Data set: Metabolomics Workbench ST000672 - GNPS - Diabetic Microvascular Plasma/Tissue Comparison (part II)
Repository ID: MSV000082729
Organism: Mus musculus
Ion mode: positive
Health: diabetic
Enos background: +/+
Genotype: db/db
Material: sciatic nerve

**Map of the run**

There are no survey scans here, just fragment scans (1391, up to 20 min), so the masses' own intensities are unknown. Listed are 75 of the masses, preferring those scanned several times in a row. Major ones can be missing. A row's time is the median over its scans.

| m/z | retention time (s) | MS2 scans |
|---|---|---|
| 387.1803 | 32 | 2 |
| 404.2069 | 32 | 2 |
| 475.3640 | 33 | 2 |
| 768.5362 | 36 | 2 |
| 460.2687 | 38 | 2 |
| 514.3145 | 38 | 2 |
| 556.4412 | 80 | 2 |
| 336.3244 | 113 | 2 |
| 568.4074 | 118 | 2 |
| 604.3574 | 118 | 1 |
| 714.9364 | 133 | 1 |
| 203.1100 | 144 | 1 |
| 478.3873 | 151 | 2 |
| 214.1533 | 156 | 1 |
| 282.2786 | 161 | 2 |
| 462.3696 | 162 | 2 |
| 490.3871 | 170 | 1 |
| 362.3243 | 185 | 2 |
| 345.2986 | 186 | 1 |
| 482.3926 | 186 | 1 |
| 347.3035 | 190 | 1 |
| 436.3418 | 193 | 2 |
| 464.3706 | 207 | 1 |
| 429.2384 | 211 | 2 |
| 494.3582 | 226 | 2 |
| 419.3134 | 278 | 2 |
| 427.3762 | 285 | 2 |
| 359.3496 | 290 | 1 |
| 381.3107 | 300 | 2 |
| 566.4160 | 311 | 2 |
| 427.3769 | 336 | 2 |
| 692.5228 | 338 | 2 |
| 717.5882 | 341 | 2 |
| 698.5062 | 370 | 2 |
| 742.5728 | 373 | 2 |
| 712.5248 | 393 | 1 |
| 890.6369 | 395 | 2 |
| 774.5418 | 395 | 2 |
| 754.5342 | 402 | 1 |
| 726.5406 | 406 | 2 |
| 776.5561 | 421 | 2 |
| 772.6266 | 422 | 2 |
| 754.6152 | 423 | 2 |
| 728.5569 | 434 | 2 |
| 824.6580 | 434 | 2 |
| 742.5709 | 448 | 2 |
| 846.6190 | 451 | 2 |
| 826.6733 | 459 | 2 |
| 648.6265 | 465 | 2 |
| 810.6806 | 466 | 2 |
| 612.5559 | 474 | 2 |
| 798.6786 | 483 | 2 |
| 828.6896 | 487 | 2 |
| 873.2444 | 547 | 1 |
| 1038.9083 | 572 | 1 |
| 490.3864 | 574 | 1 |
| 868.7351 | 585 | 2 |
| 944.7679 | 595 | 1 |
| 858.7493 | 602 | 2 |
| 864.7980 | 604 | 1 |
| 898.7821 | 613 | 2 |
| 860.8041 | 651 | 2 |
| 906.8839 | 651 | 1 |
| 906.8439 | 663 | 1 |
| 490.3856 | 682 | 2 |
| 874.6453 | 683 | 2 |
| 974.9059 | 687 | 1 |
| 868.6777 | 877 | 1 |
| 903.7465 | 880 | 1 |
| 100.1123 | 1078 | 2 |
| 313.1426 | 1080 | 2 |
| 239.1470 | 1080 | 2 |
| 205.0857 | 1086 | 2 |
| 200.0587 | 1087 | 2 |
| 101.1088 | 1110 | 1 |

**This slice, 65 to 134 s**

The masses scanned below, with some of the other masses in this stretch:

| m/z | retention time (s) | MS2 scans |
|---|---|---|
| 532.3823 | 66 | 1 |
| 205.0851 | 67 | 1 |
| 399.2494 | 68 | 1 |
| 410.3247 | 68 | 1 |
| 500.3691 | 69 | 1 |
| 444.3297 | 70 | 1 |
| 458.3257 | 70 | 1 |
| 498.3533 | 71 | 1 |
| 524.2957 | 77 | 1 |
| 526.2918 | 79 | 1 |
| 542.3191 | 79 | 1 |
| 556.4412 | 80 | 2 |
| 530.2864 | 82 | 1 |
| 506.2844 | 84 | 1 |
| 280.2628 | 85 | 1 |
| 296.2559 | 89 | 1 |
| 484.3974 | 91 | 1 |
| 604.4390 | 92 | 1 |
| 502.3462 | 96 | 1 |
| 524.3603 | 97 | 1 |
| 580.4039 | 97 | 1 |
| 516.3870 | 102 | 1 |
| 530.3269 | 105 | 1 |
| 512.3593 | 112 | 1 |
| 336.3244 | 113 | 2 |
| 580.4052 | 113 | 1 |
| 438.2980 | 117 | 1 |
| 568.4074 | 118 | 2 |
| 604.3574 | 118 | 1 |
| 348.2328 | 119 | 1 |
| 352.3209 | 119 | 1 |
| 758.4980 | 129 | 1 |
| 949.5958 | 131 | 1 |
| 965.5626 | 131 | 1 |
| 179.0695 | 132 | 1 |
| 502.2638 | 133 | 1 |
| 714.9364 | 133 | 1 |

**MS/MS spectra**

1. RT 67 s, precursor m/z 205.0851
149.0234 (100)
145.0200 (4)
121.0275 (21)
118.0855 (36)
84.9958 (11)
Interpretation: Ion formula C12H13O3+; adduct and structure open. Estimated probability 1.00.
Peak formulas, by exact mass: 121.0275 C7H5O2+; 149.0234 C8H5O3+
Ranked candidates for C12H14O4 [M+H-H2O]+: Diethyl phthalate, CCOC(=O)c1ccccc1C(=O)OCC: 0.27; none of these: 0.73

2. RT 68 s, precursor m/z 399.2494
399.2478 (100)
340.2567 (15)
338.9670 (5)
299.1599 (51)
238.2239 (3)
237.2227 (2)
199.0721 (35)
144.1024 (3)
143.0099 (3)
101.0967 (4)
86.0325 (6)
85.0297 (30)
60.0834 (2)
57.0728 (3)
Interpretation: Ion formula C18H40O7P+; adduct and structure open. This scan alone may not settle the call.

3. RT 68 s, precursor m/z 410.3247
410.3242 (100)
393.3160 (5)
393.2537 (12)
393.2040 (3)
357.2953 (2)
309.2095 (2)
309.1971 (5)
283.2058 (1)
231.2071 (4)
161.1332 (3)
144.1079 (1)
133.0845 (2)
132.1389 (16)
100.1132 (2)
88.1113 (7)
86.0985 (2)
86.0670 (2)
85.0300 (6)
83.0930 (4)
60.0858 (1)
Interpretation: Tentative composition C24H44NO4+. This scan alone may not settle the call.

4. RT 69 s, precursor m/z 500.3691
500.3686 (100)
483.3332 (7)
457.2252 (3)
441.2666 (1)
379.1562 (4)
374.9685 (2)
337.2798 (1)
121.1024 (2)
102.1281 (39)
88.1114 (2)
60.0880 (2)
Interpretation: Fragments with one fitting formula: 102.1281 C6H16N+, 88.1114 C5H14N+. No confident formula. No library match.

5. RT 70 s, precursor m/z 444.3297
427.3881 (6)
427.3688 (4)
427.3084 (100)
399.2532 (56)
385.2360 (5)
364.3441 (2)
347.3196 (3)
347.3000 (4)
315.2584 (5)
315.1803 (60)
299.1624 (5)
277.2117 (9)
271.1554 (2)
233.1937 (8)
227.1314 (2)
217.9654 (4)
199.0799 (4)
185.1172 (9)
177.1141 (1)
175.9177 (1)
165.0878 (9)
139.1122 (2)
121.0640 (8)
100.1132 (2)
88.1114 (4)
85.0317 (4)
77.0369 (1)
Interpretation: Likely CC(C)(C)CC(C)(C)c1ccc(OCCOCCOCCOCCOCCO)cc1 (C24H42O6, [M+NH4]+). Estimated probability 0.71. Likely class: Benzene and substituted derivatives. This scan alone may not settle the call.
Peak formulas, by exact mass: 121.0640 C8H9O+; 185.1172 C10H17O3+; 315.1803 C16H27O6+ (piece *c1ccc(OCCOCCOCCOCCOCCO)cc1); 427.3084 C24H43O6+
Ranked candidates for C24H42O6 [M+NH4]+: CC(C)(C)CC(C)(C)c1ccc(OCCOCCOCCOCCOCCO)cc1: 0.71; none of these: 0.29

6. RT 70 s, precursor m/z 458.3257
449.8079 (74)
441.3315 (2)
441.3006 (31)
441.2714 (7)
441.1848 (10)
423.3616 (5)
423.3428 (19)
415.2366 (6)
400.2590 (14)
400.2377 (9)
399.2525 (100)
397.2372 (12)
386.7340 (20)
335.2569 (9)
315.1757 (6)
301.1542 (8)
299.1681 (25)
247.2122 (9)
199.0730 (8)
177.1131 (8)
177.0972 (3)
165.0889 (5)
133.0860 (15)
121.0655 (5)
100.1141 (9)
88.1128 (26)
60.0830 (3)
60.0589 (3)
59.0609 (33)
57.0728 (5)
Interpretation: Tentative composition C28H44NO4+. Estimated probability 0.56.
Peak formulas, by exact mass: 88.1128 C5H14N+; 121.0655 C8H9O+; 335.2569 C21H35O3+; 399.2525 C25H35O4+; 400.2590 C25H36O4+•; 441.3006 C28H41O4+

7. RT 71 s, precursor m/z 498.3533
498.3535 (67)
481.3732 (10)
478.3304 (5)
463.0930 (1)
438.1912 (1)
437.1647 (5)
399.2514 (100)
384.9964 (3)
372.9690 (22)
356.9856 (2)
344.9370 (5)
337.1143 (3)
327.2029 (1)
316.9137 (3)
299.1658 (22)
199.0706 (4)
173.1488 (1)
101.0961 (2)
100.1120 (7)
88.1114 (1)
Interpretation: Fragments with one fitting formula: 100.1120 C6H14N+. Formula candidates: C31H48NO4+, score 0.10. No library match.

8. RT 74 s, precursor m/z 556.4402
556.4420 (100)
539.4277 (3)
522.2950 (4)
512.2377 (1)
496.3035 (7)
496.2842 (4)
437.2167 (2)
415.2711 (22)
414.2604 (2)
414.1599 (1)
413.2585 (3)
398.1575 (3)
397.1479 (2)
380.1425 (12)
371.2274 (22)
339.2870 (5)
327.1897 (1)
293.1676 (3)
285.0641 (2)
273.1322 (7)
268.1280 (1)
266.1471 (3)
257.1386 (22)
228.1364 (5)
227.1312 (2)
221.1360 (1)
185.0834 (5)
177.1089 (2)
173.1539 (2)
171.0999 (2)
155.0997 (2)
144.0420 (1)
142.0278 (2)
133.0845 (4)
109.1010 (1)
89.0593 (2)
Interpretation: Likely formula C28H58O9 ([M+NH4]+, ion C28H62NO9+).

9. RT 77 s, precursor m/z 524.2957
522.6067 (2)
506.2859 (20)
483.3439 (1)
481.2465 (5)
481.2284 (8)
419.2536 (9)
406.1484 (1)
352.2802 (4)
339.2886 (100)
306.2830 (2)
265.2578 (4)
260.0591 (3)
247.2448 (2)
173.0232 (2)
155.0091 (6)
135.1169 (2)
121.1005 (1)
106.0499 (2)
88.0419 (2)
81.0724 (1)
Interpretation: Tentative: LPS 18:1 (C24H46NO9P, [M+H]+). Double-bond position and branching are not determined. (lysophosphatidylserine).
Peak formulas, by exact mass: 106.0499 C3H8NO3+; 339.2886 C21H39O3+; 419.2536 C21H40O6P+; 506.2859 C24H45NO8P+

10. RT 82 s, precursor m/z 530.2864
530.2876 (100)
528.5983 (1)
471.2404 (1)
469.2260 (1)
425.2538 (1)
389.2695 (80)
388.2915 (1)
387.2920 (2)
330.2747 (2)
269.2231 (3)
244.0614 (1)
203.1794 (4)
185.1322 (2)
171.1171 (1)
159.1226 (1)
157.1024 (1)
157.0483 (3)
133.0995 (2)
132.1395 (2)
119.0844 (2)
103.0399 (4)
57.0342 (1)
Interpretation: Ion formula C26H45NO8P+; adduct and structure open. Estimated probability 0.97. Likely class: Glycerophospholipids.
Peak formulas, by exact mass: 103.0399 C4H7O3+; 203.1794 C15H23+; 389.2695 C24H37O4+; 530.2876 precursor

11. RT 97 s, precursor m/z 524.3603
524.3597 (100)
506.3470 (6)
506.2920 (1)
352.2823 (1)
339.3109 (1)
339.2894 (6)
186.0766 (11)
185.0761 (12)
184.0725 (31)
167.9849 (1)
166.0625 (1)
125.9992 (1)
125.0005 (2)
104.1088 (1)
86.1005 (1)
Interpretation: Ion formula C26H53NO7P+; adduct and structure open. Estimated probability 0.92. Likely class: Glycerophospholipids. The selected precursor is its M+2 isotope peak.

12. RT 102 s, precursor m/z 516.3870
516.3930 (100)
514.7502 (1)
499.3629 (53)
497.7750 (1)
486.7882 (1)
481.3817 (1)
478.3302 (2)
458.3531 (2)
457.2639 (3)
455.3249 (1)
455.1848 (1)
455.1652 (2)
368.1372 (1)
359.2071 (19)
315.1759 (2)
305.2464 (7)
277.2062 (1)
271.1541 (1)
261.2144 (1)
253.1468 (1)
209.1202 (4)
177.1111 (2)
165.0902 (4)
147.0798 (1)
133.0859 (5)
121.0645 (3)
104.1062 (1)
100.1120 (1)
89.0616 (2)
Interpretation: Likely formula C28H50O7 ([M+NH4]+, ion C28H54NO7+). Estimated probability 0.94.
Peak formulas, by exact mass: 121.0645 C8H9O+; 165.0902 C10H13O2+; 359.2071 C18H31O7+; 499.3629 C28H51O7+; 516.3930 precursor
Ranked candidates for C28H50O7 [M+NH4]+: CCCCCCCCCCc1ccc(OCCOCCOCCOCCOCCOCCO)cc1: 0.19; none of these: 0.81

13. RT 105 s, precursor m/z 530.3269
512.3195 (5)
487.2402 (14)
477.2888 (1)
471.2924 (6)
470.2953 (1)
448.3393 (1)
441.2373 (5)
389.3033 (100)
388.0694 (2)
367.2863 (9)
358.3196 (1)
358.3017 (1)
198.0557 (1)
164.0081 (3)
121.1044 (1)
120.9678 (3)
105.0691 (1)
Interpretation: Ion formula C27H49NO7P+; adduct and structure open. Estimated probability 0.98. Likely class: Glycerophospholipids.
Peak formulas, by exact mass: 367.2863 C22H39O4+; 389.3033 C25H41O3+

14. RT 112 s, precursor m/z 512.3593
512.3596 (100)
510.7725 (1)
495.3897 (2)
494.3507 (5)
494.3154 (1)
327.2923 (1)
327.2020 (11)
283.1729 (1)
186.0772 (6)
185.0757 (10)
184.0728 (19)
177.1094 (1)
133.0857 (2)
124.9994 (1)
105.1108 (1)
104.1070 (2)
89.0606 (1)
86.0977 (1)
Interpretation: Neutral losses: H2O to 494.3507. Fragments with one fitting formula: 104.1070 C5H14NO+, 89.0606 C4H9O2+. No confident formula. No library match.

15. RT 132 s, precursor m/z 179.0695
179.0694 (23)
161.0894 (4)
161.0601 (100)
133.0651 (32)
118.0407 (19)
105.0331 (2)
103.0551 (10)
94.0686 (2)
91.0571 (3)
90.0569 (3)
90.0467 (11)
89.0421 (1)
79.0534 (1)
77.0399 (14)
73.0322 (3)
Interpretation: Putatively 4-Methoxycinnamic acid (C10H10O3, [M+H]+): COc1ccc(C=CC(=O)O)cc1. Class: Phenylpropanoids and polyketides / Cinnamic acids and derivatives.
Peak formulas, by exact mass: 79.0534 C6H7+; 90.0467 C7H6+•; 103.0551 C8H7+; 118.0407 C8H6O+•; 133.0651 C9H9O+; 161.0601 C10H9O2+; 179.0694 precursor

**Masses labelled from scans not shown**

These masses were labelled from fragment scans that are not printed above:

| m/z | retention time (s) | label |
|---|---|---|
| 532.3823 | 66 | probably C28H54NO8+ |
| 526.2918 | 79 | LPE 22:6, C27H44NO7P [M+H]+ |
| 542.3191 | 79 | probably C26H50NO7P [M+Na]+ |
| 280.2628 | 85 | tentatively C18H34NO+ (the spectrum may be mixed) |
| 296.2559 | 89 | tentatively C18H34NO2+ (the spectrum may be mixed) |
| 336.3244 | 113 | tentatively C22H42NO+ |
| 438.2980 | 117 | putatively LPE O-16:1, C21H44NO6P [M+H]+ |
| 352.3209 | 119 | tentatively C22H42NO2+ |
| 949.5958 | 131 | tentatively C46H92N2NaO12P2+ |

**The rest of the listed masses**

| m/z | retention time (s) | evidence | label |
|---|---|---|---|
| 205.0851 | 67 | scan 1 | C12H13O3+ |
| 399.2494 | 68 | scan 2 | probably C18H40O7P+ |
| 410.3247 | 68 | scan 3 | tentatively C24H44NO4+ |
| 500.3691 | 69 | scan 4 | unassigned |
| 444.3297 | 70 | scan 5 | likely CC(C)(C)CC(C)(C)c1ccc(OCCOCCOCCOCCOCCO)cc1, C24H42O6 [M+NH4]+, usually a lab contaminant |
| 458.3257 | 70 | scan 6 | tentatively C28H44NO4+ |
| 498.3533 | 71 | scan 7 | unassigned |
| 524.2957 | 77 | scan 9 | tentatively LPS 18:1 or an isomer, C24H46NO9P [M+H]+ |
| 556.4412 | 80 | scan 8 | probably C28H58O9 [M+NH4]+ |
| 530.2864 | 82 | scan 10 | C26H45NO8P+ |
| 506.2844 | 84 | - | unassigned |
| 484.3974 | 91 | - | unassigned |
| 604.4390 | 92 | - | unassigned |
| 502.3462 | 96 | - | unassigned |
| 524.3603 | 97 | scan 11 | perhaps an isotope peak of C26H53NO7P+ |
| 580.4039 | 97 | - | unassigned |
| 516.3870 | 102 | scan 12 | probably C28H50O7 [M+NH4]+ |
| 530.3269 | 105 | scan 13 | C27H49NO7P+ |
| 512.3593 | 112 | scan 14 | unassigned |
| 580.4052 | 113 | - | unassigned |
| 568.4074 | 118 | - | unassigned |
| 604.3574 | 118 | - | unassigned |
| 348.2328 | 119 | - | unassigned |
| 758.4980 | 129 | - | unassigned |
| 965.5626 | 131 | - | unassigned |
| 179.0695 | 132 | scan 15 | putatively 4-Methoxycinnamic acid, C10H10O3 [M+H]+ |
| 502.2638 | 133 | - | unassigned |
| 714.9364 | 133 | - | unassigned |